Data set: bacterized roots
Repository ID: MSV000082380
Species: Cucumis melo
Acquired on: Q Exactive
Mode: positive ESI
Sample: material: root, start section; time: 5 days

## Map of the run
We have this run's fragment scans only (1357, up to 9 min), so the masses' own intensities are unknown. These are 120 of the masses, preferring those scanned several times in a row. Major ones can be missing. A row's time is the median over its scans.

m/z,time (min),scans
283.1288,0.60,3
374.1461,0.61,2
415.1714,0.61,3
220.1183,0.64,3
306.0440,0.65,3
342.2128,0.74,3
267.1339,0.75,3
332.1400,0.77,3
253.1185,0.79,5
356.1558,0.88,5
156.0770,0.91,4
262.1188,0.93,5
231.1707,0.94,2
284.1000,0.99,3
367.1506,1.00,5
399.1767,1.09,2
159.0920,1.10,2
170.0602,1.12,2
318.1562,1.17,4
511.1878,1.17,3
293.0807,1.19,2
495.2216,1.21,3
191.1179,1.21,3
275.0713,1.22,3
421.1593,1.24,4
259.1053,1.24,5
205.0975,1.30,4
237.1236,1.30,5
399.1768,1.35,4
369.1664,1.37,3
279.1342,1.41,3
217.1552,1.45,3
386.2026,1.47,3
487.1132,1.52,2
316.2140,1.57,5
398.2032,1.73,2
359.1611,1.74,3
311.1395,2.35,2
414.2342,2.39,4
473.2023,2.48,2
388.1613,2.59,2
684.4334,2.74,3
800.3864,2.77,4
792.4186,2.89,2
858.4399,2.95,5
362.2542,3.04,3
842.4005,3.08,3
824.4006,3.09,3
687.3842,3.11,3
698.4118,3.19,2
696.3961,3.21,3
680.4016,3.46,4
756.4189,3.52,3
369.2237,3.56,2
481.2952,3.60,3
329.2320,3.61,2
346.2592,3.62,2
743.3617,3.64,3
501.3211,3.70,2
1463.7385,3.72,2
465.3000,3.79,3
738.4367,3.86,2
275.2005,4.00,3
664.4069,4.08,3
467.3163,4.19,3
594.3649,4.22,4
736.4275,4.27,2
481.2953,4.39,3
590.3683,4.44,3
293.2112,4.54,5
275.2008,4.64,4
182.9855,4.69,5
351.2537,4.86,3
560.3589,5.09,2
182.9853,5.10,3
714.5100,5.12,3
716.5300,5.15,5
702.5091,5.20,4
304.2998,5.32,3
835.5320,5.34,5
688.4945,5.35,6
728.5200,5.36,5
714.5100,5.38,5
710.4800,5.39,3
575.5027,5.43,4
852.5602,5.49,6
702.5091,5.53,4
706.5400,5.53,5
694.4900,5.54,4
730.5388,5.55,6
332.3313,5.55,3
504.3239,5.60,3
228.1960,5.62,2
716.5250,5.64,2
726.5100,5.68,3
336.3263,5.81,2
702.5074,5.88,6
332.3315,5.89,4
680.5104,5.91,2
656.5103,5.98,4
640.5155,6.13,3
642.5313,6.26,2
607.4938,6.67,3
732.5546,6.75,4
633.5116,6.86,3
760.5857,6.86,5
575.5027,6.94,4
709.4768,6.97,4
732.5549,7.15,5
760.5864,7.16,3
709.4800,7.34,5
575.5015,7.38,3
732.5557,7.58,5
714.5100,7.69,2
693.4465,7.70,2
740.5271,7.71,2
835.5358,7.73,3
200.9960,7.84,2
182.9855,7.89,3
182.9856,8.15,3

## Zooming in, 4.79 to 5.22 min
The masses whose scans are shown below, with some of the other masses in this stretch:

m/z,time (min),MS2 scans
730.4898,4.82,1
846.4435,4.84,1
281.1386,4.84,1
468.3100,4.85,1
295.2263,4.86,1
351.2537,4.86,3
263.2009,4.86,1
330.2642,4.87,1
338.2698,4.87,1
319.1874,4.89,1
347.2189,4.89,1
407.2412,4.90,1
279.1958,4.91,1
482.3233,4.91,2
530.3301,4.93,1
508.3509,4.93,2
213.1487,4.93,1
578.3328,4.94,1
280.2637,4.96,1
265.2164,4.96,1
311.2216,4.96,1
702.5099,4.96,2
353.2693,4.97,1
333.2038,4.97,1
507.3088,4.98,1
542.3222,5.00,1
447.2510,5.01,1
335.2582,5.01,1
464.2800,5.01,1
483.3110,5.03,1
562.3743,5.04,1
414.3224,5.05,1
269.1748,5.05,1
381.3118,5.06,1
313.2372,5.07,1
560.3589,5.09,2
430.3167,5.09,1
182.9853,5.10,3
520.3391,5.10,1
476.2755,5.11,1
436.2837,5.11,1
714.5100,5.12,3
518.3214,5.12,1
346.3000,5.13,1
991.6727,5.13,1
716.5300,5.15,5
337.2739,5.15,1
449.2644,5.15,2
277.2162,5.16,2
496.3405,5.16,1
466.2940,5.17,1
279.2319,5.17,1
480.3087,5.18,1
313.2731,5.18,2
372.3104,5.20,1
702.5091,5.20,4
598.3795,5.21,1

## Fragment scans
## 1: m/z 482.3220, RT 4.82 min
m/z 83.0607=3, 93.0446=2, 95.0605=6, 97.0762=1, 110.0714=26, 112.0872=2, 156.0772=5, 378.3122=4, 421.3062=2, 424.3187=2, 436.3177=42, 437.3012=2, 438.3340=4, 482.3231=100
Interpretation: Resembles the [M+H]+ spectrum of *NC(Cc1cnc[nH]1)C(=O)O with * = one 13:1 alkyl chain (m/z 336.2646); the precursor differs by +C6H10O4. So [M+H]+ of C25H43N3O6. The formula is firmer than the structure.

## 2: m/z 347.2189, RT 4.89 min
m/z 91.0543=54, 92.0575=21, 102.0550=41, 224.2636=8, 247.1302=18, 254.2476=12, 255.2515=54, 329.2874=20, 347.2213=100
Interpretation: Small ions: 102.0550 C4H8NO2+, 91.0543 C7H7+.

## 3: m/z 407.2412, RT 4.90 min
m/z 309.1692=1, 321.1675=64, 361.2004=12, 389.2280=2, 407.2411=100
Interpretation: Losses from the precursor: C2H6O to 361.2004. Likely formula C21H36O6 ([M+Na]+, ion C21H36NaO6+).

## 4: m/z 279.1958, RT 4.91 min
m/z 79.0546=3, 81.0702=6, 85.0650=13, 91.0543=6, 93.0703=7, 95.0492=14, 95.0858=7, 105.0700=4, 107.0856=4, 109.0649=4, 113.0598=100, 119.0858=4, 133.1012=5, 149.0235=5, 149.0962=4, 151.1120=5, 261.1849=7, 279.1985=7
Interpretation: The ion is C17H27O3+.

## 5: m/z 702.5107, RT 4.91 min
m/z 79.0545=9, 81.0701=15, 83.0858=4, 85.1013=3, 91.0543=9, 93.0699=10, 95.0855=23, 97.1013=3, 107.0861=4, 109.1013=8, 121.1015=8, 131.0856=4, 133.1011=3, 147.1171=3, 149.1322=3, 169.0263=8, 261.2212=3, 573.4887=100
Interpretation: The ion is C38H73NO8P+. Class: Glycerophospholipids.

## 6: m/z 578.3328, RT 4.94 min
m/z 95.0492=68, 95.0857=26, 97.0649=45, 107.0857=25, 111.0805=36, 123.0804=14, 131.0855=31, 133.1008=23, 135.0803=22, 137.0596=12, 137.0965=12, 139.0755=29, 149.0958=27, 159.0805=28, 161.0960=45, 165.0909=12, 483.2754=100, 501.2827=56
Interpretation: Tentatively CC(=O)OC(C)(C)C=CC(=O)C(C)(O)C1C(O)CC2(C)C3CC=C4C(CC(=O)OOC4(C)C)C3(C)C(=O)CC12C (C31H44O9, [M+NH4]+). Class: Steroids and steroid derivatives.
Chance of each structure for C31H44O9 [M+NH4]+: CC(=O)OC(C)(C)C=CC(=O)C(C)(O)C1C(O)CC2(C)C3CC=C4C(CC(=O)OOC4(C)C)C3(C)C(=O)CC12C (0.67); not listed (0.33)

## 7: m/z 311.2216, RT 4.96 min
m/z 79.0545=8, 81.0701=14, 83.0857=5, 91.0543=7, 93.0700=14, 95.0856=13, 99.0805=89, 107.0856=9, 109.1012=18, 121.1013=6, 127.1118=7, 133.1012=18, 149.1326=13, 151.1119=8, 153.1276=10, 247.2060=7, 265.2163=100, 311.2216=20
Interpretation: The ion is C18H31O4+.

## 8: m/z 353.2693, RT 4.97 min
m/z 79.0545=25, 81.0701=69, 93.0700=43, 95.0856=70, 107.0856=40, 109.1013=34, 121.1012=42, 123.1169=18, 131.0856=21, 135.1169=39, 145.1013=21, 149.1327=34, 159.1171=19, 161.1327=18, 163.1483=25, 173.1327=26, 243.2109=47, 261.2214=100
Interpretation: A weak lead: MG 18:3, C21H36O4, [M+H]+.

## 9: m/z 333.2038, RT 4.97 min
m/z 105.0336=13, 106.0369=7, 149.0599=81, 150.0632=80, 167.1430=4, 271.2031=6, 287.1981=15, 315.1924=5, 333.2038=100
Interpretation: Losses from the precursor: CH2O2 to 287.1981. Best ion formula, uncertain: C18H30NaO4+.

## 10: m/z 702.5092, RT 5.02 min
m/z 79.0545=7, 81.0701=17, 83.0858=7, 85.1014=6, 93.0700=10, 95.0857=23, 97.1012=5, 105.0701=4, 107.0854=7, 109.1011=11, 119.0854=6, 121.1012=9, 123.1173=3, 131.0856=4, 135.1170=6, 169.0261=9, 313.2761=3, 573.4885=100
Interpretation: The ion is C38H73NO8P+.

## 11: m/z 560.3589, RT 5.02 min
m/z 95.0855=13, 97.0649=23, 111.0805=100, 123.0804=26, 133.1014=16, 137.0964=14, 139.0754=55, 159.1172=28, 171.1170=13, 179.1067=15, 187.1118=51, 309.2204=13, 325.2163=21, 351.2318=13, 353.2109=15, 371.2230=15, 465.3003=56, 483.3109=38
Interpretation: Likely formula C32H46O7 ([M+NH4]+, ion C32H50NO7+). Class: Steroids and steroid derivatives.
Chance of each structure for C32H46O7 [M+NH4]+: CC(=O)OC(C)(C)C=CC(=O)C(C)(O)C1C(O)CC2(C)C3CC=C4C(C=C(O)CC4(C)C)C3(C)C(=O)CC12C (0.21); CC(=O)OC(C)(C)C=CC(=O)C(C)(O)C1C(O)CC2(C)C3CC=C4C(C=C(O)C(=O)C4(C)C)C3(C)CCC12C (0.15); 16-deoxycucurbitacin B, CC(=O)OC(C)(C)C=CC(=O)C(C)(O)C1CCC2(C)C3CC=C4C(CC(O)C(=O)C4(C)C)C3(C)C(=O)CC12C (0.10); not listed (0.54)

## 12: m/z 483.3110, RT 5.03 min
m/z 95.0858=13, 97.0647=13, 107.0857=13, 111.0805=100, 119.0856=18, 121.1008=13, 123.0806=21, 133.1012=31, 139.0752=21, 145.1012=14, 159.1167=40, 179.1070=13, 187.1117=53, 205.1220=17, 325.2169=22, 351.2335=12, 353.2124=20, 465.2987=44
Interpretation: The ion is C30H43O5+. Class: Steroids and steroid derivatives.

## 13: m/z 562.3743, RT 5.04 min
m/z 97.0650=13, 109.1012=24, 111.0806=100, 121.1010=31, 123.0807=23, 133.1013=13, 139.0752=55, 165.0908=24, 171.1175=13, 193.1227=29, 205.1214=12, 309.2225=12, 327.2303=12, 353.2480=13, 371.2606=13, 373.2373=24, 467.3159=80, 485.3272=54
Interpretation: Likely formula C32H48O7 ([M+NH4]+, ion C32H52NO7+).
Chance of each structure for C32H48O7 [M+NH4]+: CC(=O)OC(C)(C)C=CC(=O)C(C)(O)C1C(O)CC2(C)C3CC=C4C(CC(=O)C(O)C4(C)C)C3(C)CCC12C (0.06); CC(=O)OC(C)(C)C=CC(=O)C(C)(O)C1C(O)CC2(C)C3CC=C4C(CC(O)CC4(C)C)C3(C)C(=O)CC12C (0.05); not listed (0.89)

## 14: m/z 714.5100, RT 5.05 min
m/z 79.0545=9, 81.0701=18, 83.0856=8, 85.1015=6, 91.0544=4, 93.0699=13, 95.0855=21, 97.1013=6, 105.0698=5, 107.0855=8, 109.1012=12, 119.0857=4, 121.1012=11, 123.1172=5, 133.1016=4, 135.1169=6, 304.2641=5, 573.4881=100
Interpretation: phosphatidylethanolamine; PE 34:3; C39H72NO8P; [M+H]+. Only the total of carbons and double bonds is known.

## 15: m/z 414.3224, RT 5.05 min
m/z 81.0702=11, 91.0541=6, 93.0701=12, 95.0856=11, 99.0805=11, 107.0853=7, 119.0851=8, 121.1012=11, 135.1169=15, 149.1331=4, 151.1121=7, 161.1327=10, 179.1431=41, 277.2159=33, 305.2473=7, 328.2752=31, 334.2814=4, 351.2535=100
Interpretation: Likely formula C23H40O5 ([M+NH4]+, ion C23H44NO5+).

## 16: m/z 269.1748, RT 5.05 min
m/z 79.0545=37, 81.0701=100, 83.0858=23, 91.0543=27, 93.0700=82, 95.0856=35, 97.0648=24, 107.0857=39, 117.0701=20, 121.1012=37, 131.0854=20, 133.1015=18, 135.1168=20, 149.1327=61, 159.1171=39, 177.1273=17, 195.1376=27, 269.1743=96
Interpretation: The ion is C15H25O4+.

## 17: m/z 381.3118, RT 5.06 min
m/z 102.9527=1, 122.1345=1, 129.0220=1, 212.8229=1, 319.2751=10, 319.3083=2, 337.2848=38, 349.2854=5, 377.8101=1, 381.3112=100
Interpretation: The ion is C22H41N2O3+.

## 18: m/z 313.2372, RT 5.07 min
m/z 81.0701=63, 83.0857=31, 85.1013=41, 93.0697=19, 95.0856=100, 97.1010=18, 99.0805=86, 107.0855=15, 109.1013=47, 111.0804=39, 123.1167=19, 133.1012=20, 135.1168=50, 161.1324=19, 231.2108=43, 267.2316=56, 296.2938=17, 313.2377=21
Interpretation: The ion is C18H33O4+.

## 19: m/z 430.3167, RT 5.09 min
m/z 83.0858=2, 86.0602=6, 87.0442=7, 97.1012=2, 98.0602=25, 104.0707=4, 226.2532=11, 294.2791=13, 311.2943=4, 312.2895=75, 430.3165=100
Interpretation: Best ion formula, uncertain: C23H44NO6+.

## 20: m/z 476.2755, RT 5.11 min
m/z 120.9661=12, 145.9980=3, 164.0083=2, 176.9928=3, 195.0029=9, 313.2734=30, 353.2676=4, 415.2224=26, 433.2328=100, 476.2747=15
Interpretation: C21H44NO7P, seen as [M+Na]+: LPE 16:0. The spectrum gives chain length, not branching or attachment site.

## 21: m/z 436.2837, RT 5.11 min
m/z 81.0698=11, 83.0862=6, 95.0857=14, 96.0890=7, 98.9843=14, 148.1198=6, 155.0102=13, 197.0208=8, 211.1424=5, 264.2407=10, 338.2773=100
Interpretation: Small ions: 95.0857 C7H11+, 83.0862 C6H11+, 81.0698 C6H9+.

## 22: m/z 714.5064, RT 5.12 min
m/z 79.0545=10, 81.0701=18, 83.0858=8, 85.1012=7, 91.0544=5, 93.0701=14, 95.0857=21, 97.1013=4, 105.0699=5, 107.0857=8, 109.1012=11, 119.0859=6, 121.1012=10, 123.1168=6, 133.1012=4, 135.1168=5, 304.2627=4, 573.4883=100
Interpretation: PE 34:3, C39H72NO8P, [M+H]+; phosphatidylethanolamine by its class-specific fragments.

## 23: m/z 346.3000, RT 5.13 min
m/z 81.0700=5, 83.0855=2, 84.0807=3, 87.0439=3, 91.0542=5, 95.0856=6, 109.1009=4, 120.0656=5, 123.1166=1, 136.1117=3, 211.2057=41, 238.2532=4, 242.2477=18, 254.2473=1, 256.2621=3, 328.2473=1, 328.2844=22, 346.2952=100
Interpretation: Small ions: 120.0656 C4H10NO3+, 109.1009 C8H13+, 95.0856 C7H11+, 91.0542 C7H7+, 81.0700 C6H9+.

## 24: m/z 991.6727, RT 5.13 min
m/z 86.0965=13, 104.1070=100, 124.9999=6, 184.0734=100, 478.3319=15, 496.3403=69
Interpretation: The ion is C48H101N2O14P2+. Class: Glycerophospholipids.

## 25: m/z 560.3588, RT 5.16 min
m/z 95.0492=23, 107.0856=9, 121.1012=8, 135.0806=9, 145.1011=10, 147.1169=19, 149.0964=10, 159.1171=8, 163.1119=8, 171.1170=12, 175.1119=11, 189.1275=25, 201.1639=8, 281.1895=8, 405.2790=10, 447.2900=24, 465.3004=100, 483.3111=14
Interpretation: Likely formula C32H46O7 ([M+NH4]+, ion C32H50NO7+). Class: Steroids and steroid derivatives.
Chance of each structure for C32H46O7 [M+NH4]+: CC(=O)OC(C)(C)C=CC(=O)C(C)(O)C1C(O)CC2(C)C3CC=C4C(C=C(O)CC4(C)C)C3(C)C(=O)CC12C (0.09); 16-deoxycucurbitacin B, CC(=O)OC(C)(C)C=CC(=O)C(C)(O)C1CCC2(C)C3CC=C4C(CC(O)C(=O)C4(C)C)C3(C)C(=O)CC12C (0.04); CC(=O)OC(C)(C)C=CC(=O)C(C)C1C(O)CC2(C)C3CC=C4C(CC(O)C(=O)C4(C)C)C3(C)C(=O)CC12C (in silico) (0.03); not listed (0.84)

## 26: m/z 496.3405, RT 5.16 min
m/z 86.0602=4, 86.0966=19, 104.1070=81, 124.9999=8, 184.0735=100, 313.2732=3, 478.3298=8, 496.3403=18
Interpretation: Fragments are those of a lysophosphatidylcholine. Mass fits LPC 16:0, C24H50NO7P, as [M+H]+. Branching and the place of the chain on the backbone are not determined.

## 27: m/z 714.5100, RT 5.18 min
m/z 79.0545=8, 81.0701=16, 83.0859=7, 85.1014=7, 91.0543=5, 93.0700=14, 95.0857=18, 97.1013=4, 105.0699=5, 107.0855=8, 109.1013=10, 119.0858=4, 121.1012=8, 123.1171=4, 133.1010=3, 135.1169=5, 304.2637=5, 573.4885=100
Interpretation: PE 34:3, C39H72NO8P, [M+H]+; phosphatidylethanolamine by its class-specific fragments. Sum composition; the individual chains are not resolved.

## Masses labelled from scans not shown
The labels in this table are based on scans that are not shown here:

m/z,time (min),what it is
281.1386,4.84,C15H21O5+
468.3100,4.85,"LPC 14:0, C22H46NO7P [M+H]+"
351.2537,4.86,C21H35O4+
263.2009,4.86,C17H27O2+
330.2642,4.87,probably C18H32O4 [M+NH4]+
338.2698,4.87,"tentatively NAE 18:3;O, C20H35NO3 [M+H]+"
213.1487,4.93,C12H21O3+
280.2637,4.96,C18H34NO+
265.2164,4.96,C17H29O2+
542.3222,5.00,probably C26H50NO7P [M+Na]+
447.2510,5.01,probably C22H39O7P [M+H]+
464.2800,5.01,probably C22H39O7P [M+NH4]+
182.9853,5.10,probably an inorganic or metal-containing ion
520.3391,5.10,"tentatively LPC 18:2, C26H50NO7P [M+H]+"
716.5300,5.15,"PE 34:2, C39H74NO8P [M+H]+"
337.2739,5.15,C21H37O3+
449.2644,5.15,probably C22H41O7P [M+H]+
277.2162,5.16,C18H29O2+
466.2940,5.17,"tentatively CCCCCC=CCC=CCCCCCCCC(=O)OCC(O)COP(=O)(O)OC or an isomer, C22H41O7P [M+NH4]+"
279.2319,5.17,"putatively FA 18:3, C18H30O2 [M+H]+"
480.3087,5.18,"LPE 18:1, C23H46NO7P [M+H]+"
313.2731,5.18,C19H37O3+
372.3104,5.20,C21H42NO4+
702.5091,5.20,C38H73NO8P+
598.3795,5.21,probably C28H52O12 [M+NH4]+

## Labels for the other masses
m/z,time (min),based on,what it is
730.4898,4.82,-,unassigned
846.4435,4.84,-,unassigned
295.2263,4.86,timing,probably [M+H-H2O]+ of the molecule that gives 330.2642 (C18H32O4)
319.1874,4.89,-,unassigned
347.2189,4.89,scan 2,unassigned
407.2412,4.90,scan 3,probably C21H36O6 [M+Na]+
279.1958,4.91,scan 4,C17H27O3+
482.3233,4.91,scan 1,probably C25H43N3O6 [M+H]+
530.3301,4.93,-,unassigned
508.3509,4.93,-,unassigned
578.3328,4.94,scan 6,"tentatively CC(=O)OC(C)(C)C=CC(=O)C(C)(O)C1C(O)CC2(C)C3CC=C4C(CC(=O)OOC4(C)C)C3(C)C(=O)CC12C, C31H44O9 [M+NH4]+"
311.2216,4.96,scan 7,C18H31O4+
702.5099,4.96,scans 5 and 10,C38H73NO8P+
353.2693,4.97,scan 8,"tentatively MG 18:3, C21H36O4 [M+H]+"
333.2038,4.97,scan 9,tentatively C18H30NaO4+
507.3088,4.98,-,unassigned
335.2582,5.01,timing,probably [M+H-H2O]+ of the molecule that gives 353.2693 (tentatively MG 18:3)
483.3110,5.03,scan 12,C30H43O5+
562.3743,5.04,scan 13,probably C32H48O7 [M+NH4]+
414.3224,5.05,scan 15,probably C23H40O5 [M+NH4]+
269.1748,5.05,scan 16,C15H25O4+
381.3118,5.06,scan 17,C22H41N2O3+
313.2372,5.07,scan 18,C18H33O4+
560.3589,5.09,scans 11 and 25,probably C32H46O7 [M+NH4]+
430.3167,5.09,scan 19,tentatively C23H44NO6+
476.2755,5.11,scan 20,"putatively LPE 16:0, C21H44NO7P [M+Na]+"
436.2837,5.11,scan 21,unassigned
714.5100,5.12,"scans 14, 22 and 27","PE 34:3, C39H72NO8P [M+H]+"
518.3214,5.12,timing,probably [M+Na]+ of the molecule that gives 496.3405 (LPC 16:0)
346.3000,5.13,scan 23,unassigned
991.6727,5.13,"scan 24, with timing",probably [2M+H]+ of the molecule that gives 496.3405 (LPC 16:0)
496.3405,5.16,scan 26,"LPC 16:0, C24H50NO7P [M+H]+"

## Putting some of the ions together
- At 4.87 min, 2 masses probably come from one molecule, C18H32O4: 330.2642 [M+NH4]+ and 295.2263 [M+H-H2O]+.
- At 4.97 min, 2 masses probably come from one molecule, tentatively MG 18:3 (C21H36O4): 353.2693 [M+H]+ and 335.2582 [M+H-H2O]+.
- At 5.16 min, 3 masses probably come from one molecule, LPC 16:0 (C24H50NO7P): 496.3405 [M+H]+, 518.3214 [M+Na]+ and 991.6727 [2M+H]+.